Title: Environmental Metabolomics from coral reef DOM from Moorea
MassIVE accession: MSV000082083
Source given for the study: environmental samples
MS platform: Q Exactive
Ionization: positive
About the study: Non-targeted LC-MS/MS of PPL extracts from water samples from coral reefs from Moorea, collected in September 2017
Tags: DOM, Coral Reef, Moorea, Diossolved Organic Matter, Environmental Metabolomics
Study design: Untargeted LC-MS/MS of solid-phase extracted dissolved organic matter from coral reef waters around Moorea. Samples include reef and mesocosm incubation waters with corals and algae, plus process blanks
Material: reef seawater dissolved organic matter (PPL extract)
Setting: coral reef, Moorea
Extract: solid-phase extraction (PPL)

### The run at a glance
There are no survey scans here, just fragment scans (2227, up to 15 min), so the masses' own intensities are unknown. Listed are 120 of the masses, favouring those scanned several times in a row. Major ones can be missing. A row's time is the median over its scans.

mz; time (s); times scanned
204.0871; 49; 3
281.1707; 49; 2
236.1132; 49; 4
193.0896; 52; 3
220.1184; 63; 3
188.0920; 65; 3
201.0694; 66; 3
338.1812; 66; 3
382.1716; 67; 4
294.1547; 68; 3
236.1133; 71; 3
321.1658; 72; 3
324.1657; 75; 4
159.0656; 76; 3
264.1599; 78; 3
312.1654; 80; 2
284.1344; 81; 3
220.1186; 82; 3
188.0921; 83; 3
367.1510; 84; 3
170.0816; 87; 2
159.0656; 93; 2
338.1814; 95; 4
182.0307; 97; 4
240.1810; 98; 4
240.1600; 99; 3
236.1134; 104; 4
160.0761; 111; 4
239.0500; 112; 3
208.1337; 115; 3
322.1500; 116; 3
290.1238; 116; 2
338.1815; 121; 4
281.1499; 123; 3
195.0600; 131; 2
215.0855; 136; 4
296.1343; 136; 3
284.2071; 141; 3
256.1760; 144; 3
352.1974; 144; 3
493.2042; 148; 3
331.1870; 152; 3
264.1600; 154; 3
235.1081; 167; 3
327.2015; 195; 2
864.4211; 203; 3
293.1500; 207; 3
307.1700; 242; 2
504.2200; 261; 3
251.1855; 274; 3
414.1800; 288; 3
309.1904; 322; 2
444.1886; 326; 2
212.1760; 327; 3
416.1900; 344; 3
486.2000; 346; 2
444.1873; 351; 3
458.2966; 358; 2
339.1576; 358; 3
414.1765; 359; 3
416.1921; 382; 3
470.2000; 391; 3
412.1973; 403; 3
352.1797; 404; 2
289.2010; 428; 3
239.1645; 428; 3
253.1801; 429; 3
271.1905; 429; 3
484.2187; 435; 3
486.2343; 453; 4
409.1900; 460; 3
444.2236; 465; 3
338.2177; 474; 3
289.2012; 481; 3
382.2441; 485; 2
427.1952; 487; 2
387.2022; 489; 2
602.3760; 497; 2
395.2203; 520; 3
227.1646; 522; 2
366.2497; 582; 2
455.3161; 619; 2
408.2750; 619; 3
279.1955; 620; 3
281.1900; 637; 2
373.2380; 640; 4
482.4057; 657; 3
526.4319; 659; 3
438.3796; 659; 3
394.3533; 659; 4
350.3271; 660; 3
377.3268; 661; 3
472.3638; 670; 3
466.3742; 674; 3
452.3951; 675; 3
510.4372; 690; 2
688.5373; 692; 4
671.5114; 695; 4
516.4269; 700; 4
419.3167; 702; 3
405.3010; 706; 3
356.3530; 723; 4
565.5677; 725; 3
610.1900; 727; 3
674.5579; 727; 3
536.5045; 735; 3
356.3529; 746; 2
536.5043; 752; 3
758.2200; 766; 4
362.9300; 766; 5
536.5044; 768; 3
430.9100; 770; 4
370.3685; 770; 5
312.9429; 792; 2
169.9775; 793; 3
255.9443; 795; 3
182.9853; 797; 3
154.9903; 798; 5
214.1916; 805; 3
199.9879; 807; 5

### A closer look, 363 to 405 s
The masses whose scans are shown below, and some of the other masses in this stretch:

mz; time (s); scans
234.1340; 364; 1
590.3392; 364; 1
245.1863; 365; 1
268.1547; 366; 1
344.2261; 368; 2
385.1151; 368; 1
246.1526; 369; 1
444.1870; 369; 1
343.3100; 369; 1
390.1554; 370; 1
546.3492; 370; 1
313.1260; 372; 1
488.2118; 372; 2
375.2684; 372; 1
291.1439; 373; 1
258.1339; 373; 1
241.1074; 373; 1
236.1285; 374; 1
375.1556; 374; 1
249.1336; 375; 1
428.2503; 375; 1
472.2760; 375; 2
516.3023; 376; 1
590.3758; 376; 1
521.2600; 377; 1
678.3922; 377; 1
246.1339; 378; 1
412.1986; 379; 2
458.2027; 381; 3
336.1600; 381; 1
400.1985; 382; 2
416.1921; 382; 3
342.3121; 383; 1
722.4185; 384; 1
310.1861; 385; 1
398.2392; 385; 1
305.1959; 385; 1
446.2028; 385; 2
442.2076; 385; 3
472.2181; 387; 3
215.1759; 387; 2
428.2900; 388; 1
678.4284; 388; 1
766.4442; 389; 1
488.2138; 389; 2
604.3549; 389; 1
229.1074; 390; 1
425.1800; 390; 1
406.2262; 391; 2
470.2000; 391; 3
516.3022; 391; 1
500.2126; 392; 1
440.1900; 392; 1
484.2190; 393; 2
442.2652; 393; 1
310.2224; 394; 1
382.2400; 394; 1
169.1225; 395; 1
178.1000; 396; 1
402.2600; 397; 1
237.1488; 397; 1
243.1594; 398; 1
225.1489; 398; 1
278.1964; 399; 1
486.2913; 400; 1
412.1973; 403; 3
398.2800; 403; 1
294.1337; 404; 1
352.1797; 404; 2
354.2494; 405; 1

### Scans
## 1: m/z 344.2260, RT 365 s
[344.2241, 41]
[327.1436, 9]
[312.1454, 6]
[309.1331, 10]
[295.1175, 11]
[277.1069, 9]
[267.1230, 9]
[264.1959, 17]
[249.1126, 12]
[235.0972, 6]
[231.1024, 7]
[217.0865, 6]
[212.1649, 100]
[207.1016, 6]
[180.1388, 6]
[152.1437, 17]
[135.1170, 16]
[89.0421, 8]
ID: Tentative formulas, best first: C18H34NO3S+ 0.57. The first would be C18H33NO3S as [M+H]+. Under C18H34NO3S+: peaks explained: 264.1959 C16H26NO2+, 212.1649 C12H22NO2+, 180.1388 C11H18NO+, 152.1437 C10H18N+, 135.1170 C10H15+, 89.0421 C4H9S+. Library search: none.

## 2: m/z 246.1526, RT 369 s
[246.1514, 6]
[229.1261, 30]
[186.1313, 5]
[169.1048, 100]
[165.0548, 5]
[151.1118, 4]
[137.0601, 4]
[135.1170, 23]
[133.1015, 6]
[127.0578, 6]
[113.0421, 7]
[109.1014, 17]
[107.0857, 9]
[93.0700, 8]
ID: Ion formula C12H24NO2S+; adduct and structure open. (p = 1.00).
Annotated peaks: 93.0700 C7H9+; 107.0857 C8H11+; 109.1014 C8H13+; 113.0421 C6H9S+; 127.0578 C7H11S+; 133.1015 C10H13+; 135.1170 C10H15+; 151.1118 C10H15O+; 169.1048 C10H17S+; 186.1313 C10H20NS+; 229.1261 C12H21O2S+; 246.1514 C12H24NO2S+ (precursor)

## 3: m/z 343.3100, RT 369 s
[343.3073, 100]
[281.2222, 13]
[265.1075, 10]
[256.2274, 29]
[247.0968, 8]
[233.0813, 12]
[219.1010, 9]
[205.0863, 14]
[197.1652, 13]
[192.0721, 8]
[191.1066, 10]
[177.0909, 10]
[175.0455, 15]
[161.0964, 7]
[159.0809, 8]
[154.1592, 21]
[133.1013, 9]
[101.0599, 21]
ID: Fragments with one fitting formula: 154.1592 C10H20N+, 133.1013 C10H13+, 101.0599 C5H9O2+. No confident formula. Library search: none.

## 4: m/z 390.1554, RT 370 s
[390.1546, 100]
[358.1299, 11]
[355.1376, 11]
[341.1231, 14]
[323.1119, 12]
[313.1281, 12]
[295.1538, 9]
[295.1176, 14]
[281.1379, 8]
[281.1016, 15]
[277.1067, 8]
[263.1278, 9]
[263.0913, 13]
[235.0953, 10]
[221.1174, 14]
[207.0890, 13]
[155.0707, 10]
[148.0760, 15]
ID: Ion formula probably C20H24NO7+. (p = 0.84).
Annotated peaks: 148.0760 C9H10NO+; 155.0707 C8H11O3+; 207.0890 C11H13NO3+•; 221.1174 C13H17O3+; 263.0913 C14H15O5+; 263.1278 C15H19O4+; 277.1067 C15H17O5+; 281.1016 C14H17O6+; 281.1379 C15H21O5+; 295.1176 C15H19O6+; 313.1281 C15H21O7+; 358.1299 C19H20NO6+; 390.1546 C20H24NO7+ (precursor)

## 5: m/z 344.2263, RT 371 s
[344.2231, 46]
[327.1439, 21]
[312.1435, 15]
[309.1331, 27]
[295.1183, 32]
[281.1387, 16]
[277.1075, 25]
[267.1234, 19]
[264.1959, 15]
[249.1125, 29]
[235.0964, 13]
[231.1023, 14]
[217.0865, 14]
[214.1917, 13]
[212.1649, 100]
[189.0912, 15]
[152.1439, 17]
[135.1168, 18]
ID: Fragments with one fitting formula: 152.1439 C10H18N+, 135.1168 C10H15+. No confident formula. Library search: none.

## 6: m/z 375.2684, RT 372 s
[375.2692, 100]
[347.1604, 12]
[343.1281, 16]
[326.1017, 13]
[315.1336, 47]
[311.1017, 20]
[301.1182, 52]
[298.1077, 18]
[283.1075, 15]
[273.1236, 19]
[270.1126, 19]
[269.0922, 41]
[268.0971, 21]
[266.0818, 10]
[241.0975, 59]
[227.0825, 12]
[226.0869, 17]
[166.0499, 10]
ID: No confident formula. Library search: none.

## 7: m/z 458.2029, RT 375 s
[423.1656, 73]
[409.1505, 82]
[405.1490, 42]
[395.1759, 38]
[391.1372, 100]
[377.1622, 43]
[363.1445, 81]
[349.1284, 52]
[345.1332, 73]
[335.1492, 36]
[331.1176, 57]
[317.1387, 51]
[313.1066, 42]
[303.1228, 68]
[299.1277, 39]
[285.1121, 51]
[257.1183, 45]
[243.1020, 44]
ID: Likely formula C21H28O10 ([M+NH4]+, ion C21H32NO10+). (p = 0.95).
Annotated peaks: 243.1020 C15H15O3+; 299.1277 C18H19O4+; 313.1066 C18H17O5+; 317.1387 C18H21O5+; 331.1176 C18H19O6+; 335.1492 C18H23O6+; 345.1332 C19H21O6+; 349.1284 C18H21O7+; 363.1445 C19H23O7+; 409.1505 C20H25O9+; 423.1656 C21H27O9+

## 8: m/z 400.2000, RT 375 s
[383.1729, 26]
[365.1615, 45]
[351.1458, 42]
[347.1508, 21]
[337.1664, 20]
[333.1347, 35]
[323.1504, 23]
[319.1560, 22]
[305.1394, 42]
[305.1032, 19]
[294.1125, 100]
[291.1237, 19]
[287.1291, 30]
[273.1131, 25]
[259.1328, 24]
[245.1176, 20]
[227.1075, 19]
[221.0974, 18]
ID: Neutral losses: NH3 to 383.1729. No confident formula. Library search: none.

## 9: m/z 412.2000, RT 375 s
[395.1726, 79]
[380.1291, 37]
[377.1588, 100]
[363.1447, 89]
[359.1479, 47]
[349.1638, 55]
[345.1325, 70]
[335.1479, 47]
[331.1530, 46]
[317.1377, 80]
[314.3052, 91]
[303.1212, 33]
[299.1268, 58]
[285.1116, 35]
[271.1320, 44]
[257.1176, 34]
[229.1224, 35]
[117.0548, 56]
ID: Neutral losses: NH3 to 395.1726. Fragments with one fitting formula: 117.0548 C5H9O3+. No confident formula. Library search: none.

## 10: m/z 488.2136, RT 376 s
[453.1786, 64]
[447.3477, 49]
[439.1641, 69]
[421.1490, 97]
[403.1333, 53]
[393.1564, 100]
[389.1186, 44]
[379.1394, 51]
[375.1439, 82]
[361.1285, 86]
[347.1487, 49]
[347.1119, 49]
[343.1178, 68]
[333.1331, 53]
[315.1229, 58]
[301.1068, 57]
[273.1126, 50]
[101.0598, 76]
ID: Ion formula probably C22H34NO11+. (p = 0.78).
Annotated peaks: 101.0598 C5H9O2+; 343.1178 C19H19O6+; 347.1487 C19H23O6+; 361.1285 C19H21O7+; 375.1439 C20H23O7+; 379.1394 C19H23O8+; 421.1490 C21H25O9+

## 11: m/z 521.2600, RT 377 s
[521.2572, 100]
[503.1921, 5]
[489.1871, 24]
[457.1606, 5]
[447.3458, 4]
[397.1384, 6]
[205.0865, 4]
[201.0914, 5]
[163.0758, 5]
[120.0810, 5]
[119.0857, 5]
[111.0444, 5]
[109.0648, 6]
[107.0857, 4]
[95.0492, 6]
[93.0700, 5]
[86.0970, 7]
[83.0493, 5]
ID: Fragments with one fitting formula: 120.0810 C8H10N+, 119.0857 C9H11+, 111.0444 C6H7O2+, 109.0648 C7H9O+, 107.0857 C8H11+, 95.0492 C6H7O+, 93.0700 C7H9+, 86.0970 C5H12N+, 83.0493 C5H7O+. Often a marker: 120.0810 (phenylalanine immonium), 86.0970 (leucine or isoleucine immonium); isomers are possible. No confident formula. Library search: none.

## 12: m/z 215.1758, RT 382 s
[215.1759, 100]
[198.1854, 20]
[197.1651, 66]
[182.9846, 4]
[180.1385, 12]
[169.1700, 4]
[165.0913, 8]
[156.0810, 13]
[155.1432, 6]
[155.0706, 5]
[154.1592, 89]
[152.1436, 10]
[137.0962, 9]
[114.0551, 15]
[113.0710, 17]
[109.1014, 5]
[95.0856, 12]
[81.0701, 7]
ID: Likely formula C11H22N2O2 ([M+H]+, ion C11H23N2O2+). (p = 0.84).
Annotated peaks: 81.0701 C6H9+; 95.0856 C7H11+; 109.1014 C8H13+; 113.0710 C5H9N2O+; 114.0551 C5H8NO2+; 137.0962 C9H13O+; 152.1436 C10H18N+; 154.1592 C10H20N+; 155.1432 C10H19O+; 169.1700 C10H21N2+; 180.1385 C11H18NO+; 197.1651 C11H21N2O+; 215.1759 C11H23N2O2+ (precursor)

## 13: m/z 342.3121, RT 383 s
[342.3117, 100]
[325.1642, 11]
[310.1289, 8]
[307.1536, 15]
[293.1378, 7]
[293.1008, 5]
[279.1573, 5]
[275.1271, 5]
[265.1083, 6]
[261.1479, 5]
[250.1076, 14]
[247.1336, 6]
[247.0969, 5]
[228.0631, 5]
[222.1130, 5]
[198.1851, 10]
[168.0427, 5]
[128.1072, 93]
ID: Ion formula probably C19H40N3O2+. (p = 0.53).
Annotated peaks: 128.1072 C7H14NO+; 198.1851 C12H24NO+; 342.3117 C19H40N3O2+ (precursor)

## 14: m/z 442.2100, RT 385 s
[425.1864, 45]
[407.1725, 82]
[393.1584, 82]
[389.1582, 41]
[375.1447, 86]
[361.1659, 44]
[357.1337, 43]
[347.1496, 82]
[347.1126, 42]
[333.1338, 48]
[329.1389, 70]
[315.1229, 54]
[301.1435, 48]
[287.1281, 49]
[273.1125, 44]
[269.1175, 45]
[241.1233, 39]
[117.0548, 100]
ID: Neutral losses: H2O + NH3 to 407.1725. Fragments with one fitting formula: 117.0548 C5H9O3+. No confident formula. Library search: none.

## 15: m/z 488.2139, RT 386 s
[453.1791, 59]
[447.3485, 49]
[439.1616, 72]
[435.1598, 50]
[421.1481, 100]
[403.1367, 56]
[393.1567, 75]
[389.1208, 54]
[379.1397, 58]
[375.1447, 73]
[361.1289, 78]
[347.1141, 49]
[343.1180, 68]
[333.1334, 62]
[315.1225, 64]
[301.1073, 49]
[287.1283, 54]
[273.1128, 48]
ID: Ion formula probably C22H34NO11+.

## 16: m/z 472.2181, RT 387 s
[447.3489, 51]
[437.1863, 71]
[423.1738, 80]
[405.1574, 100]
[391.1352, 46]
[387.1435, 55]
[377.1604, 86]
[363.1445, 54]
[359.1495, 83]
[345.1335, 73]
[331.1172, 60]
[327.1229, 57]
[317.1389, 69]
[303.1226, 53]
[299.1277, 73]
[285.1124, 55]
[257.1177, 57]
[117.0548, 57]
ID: Ion formula C22H34NO10+; adduct and structure open.

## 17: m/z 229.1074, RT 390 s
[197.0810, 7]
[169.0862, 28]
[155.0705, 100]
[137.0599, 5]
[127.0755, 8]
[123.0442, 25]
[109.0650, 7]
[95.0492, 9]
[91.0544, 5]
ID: Likely formula C11H16O5 ([M+H]+, ion C11H17O5+). (p = 0.94).
Annotated peaks: 91.0544 C7H7+; 95.0492 C6H7O+; 109.0650 C7H9O+; 123.0442 C7H7O2+; 127.0755 C7H11O2+; 137.0599 C8H9O2+; 155.0705 C8H11O3+; 169.0862 C9H13O3+; 197.0810 C10H13O4+

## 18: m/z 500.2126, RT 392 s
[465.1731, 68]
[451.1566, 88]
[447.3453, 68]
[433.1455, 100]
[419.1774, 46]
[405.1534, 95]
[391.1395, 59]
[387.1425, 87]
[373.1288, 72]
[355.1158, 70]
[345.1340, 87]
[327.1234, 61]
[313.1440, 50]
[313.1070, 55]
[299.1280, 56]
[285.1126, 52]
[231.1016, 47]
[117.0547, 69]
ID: Likely formula C23H30O11 ([M+NH4]+, ion C23H34NO11+).

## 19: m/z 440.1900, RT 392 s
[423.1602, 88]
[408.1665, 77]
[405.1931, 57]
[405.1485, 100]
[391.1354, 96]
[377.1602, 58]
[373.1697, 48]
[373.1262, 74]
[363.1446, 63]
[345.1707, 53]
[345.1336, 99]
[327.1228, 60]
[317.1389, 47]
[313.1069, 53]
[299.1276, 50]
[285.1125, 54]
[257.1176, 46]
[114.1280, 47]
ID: Ion formula C21H30NO9+; adduct and structure open. (p = 1.00).
Annotated peaks: 257.1176 C16H17O3+; 299.1276 C18H19O4+; 313.1069 C18H17O5+; 317.1389 C18H21O5+; 327.1228 C19H19O5+; 345.1336 C19H21O6+; 345.1707 C20H25O5+; 363.1446 C19H23O7+; 377.1602 C20H25O7+; 408.1665 C20H26NO8+

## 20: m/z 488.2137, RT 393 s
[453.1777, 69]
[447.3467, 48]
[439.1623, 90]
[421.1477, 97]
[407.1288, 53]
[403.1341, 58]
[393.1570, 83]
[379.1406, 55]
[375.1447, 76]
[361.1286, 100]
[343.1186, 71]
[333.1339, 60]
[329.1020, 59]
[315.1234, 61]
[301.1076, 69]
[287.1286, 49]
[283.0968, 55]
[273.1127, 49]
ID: Likely formula C22H30O11 ([M+NH4]+, ion C22H34NO11+).

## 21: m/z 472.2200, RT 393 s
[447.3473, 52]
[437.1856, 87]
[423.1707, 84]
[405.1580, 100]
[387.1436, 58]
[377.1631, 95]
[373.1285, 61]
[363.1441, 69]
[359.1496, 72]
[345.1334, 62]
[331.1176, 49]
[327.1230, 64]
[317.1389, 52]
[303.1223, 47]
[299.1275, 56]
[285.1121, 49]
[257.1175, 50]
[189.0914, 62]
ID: Likely formula C22H30O10 ([M+NH4]+, ion C22H34NO10+).

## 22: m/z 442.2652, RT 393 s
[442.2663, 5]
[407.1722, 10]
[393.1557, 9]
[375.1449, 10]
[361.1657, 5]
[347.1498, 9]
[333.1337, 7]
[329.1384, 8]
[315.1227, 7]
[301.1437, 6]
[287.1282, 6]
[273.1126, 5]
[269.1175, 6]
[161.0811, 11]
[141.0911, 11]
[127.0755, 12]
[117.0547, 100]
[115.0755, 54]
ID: Likely formula C19H36O10 ([M+NH4]+, ion C19H40NO10+). (p = 0.89). Likely class: Carboxylic acids and derivatives.
Annotated peaks: 115.0755 C6H11O2+; 117.0547 C5H9O3+; 127.0755 C7H11O2+; 141.0911 C8H13O2+; 161.0811 C7H13O4+; 442.2663 C19H40NO10+ (precursor)

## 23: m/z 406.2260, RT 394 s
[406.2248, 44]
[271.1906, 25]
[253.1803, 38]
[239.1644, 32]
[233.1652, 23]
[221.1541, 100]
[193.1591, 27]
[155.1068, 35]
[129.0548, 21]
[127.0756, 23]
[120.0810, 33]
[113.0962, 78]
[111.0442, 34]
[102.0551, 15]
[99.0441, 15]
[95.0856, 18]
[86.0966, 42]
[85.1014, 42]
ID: Likely formula C19H35NO6S ([M+H]+, ion C19H36NO6S+). (p = 0.79).
Annotated peaks: 85.1014 C6H13+; 86.0966 C5H12N+; 95.0856 C7H11+; 99.0441 C5H7O2+; 102.0551 C4H8NO2+; 111.0442 C6H7O2+; 113.0962 C7H13O+; 120.0810 C8H10N+; 127.0756 C7H11O2+; 129.0548 C6H9O3+; 155.1068 C9H15O2+; 193.1591 C13H21O+; 221.1541 C14H21O2+; 239.1644 C14H23O3+; 253.1803 C15H25O3+; 271.1906 C15H27O4+; 406.2248 C19H36NO6S+ (precursor)

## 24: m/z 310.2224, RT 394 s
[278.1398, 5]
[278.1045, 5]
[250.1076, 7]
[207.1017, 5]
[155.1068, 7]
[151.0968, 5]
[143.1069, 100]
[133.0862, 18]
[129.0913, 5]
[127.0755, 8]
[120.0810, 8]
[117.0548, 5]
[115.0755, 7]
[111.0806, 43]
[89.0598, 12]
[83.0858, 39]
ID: Likely formula C14H28O6 ([M+NH4]+, ion C14H32NO6+). (p = 0.95).
Annotated peaks: 83.0858 C6H11+; 89.0598 C4H9O2+; 111.0806 C7H11O+; 115.0755 C6H11O2+; 117.0548 C5H9O3+; 127.0755 C7H11O2+; 129.0913 C7H13O2+; 133.0862 C6H13O3+; 143.1069 C8H15O2+; 151.0968 C6H15O4+; 155.1068 C9H15O2+

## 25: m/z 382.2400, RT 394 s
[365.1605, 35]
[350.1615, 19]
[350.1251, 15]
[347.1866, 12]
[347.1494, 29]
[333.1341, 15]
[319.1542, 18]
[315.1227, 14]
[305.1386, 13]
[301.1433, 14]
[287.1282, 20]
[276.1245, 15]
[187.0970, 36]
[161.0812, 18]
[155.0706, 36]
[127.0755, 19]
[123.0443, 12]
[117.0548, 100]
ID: Fragments with one fitting formula: 161.0812 C7H13O4+, 155.0706 C8H11O3+, 127.0755 C7H11O2+, 123.0443 C7H7O2+, 117.0548 C5H9O3+. No confident formula. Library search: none.

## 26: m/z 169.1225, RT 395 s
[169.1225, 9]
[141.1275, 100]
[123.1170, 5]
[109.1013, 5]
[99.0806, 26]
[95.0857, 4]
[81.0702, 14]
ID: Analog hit: Safranal | CC1=C(C=O)C(C)(C)CC=C1 | [M+H]+ | delta +18.0106 | +H2O. Ion formula C10H17O2+. Probably water added: a hydrated form, or a less dehydrated ion of the same compound; the site is not known. The scaffold is a hypothesis.
Annotated peaks: 81.0702 C6H9+; 95.0857 C7H11+; 99.0806 C6H11O+; 109.1013 C8H13+; 123.1170 C9H15+; 141.1275 C9H17O+; 169.1225 C10H17O2+ (precursor)

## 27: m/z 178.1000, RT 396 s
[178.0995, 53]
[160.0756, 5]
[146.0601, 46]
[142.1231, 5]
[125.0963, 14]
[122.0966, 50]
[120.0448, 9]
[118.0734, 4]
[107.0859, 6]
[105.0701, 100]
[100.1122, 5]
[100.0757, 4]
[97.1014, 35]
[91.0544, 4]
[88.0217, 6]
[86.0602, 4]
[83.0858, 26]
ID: Ion formula probably C8H17ClNO+. This scan alone may not settle the call. Much of the strong signal is not assigned to this ion.

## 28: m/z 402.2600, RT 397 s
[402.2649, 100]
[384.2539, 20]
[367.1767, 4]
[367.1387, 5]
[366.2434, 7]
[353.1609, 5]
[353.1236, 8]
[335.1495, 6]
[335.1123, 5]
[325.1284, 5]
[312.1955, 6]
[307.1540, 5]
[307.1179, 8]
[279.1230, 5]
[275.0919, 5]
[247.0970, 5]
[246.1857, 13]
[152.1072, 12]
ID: Fragments with one fitting formula: 152.1072 C9H14NO+. No confident formula. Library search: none.

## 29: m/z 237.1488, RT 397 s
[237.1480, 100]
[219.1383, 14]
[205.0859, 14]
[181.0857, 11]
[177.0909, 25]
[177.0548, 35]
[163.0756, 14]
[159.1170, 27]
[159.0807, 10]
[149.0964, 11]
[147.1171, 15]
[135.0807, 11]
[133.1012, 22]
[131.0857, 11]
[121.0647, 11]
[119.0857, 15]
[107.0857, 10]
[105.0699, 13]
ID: Ion formula C14H21O3+; adduct and structure open. (p = 1.00).
Annotated peaks: 105.0699 C8H9+; 107.0857 C8H11+; 119.0857 C9H11+; 121.0647 C8H9O+; 131.0857 C10H11+; 133.1012 C10H13+; 135.0807 C9H11O+; 147.1171 C11H15+; 149.0964 C10H13O+; 159.0807 C11H11O+; 159.1170 C12H15+; 163.0756 C10H11O2+; 177.0909 C11H13O2+; 181.0857 C10H13O3+; 219.1383 C14H19O2+; 237.1480 C14H21O3+ (precursor)

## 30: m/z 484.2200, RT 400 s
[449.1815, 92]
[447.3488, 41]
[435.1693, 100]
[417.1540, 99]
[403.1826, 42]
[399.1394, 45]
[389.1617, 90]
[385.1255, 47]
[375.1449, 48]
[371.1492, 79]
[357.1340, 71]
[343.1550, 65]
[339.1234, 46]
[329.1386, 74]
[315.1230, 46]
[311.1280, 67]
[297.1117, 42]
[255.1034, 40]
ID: Ion formula C23H34NO10+; adduct and structure open.

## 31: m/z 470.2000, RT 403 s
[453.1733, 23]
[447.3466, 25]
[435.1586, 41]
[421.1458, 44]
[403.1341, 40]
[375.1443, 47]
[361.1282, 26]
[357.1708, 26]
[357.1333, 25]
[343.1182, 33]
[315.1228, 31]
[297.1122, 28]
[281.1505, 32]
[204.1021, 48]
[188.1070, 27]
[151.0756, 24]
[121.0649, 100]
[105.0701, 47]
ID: Neutral losses: NH3 to 453.1733. Fragments with one fitting formula: 151.0756 C9H11O2+, 121.0649 C8H9O+, 105.0701 C8H9+. Tentative formulas, best first: C20H33NNaO10+ 0.16. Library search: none.

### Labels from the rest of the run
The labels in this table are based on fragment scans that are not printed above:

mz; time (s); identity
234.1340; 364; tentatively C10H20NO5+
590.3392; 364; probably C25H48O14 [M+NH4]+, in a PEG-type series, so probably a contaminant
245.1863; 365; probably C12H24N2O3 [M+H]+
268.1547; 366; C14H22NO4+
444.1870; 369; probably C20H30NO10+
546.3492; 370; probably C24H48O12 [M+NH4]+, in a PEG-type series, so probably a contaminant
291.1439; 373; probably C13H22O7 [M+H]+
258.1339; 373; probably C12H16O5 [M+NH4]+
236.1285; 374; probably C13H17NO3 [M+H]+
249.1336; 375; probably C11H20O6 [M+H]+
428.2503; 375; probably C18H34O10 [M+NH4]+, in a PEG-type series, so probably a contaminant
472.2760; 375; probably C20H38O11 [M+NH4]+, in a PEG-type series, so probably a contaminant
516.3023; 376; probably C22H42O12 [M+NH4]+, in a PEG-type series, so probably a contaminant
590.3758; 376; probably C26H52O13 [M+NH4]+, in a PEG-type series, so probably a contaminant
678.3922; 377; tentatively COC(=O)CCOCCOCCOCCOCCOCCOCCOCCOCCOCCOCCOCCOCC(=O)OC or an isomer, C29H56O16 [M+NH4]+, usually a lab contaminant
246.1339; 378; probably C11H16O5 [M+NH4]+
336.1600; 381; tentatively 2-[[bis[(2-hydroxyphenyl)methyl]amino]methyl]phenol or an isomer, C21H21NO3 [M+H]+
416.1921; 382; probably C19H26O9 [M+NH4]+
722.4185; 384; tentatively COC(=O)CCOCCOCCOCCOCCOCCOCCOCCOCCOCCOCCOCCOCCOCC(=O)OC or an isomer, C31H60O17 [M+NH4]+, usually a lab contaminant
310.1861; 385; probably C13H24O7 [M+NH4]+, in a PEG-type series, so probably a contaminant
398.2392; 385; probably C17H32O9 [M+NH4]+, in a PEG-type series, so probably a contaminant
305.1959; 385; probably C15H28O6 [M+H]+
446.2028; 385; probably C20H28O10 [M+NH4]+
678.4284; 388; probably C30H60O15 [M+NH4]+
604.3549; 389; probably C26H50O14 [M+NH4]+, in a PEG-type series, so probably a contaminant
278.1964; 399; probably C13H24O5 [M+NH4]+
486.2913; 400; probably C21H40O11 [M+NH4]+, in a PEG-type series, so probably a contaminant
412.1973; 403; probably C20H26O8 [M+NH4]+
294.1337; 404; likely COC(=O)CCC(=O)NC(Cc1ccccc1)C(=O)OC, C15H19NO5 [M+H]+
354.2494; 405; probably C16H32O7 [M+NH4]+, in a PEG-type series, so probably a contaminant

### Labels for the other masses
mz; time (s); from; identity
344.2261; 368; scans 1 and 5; unassigned
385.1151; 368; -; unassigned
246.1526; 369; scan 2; C12H24NO2S+
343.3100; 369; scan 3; unassigned
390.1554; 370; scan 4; tentatively C20H24NO7+
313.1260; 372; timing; probably [M+Na]+ of the molecule that gives 291.1439 (C13H22O7)
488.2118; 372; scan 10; tentatively C22H34NO11+
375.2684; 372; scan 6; unassigned
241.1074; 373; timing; probably [M+H]+ of the molecule that gives 258.1339 (C12H16O5)
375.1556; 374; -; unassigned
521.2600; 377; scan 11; unassigned
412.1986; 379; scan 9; unassigned
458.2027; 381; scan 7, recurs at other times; probably C21H28O10 [M+NH4]+ (perhaps background, or a peak's tail)
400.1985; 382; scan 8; unassigned
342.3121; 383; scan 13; tentatively C19H40N3O2+
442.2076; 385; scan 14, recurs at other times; unassigned (perhaps background, or a peak's tail)
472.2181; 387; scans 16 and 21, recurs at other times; probably C22H30O10 [M+NH4]+ (perhaps background, or a peak's tail)
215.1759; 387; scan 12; probably C11H22N2O2 [M+H]+
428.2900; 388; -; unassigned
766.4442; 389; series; probably an ethoxylated polymer, in a series with steps of C2H4O
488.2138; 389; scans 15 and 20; probably C22H30O11 [M+NH4]+
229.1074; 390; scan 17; probably C11H16O5 [M+H]+
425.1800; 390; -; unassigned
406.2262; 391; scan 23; probably C19H35NO6S [M+H]+
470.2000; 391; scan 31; unassigned
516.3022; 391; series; probably an ethoxylated polymer, in a series with steps of C2H4O
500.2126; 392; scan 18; probably C23H30O11 [M+NH4]+
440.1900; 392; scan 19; C21H30NO9+
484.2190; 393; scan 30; probably C23H34NO10+
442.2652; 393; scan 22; probably C19H36O10 [M+NH4]+, in a PEG-type series, so probably a contaminant
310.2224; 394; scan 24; probably C14H28O6 [M+NH4]+, in a PEG-type series, so probably a contaminant
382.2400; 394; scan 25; unassigned
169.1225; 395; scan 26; C10H17O2+
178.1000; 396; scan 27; tentatively C8H17ClNO+ (the spectrum may be mixed)
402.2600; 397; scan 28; unassigned
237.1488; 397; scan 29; C14H21O3+
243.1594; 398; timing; probably [M+H-H2O]+ of the molecule that gives 278.1964 (C13H24O5)
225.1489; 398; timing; probably [M+H-2H2O]+ of the molecule that gives 278.1964 (C13H24O5)
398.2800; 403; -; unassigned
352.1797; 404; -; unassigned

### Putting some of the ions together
- At 373 s, 2 masses probably come from one molecule, C13H22O7: 291.1439 [M+H]+ and 313.1260 [M+Na]+.
- At 373 s, 2 masses probably come from one molecule, C12H16O5: 258.1339 [M+NH4]+ and 241.1074 [M+H]+.
- At 399 s, 3 masses probably come from one molecule, C13H24O5: 278.1964 [M+NH4]+, 243.1594 [M+H-H2O]+ and 225.1489 [M+H-2H2O]+.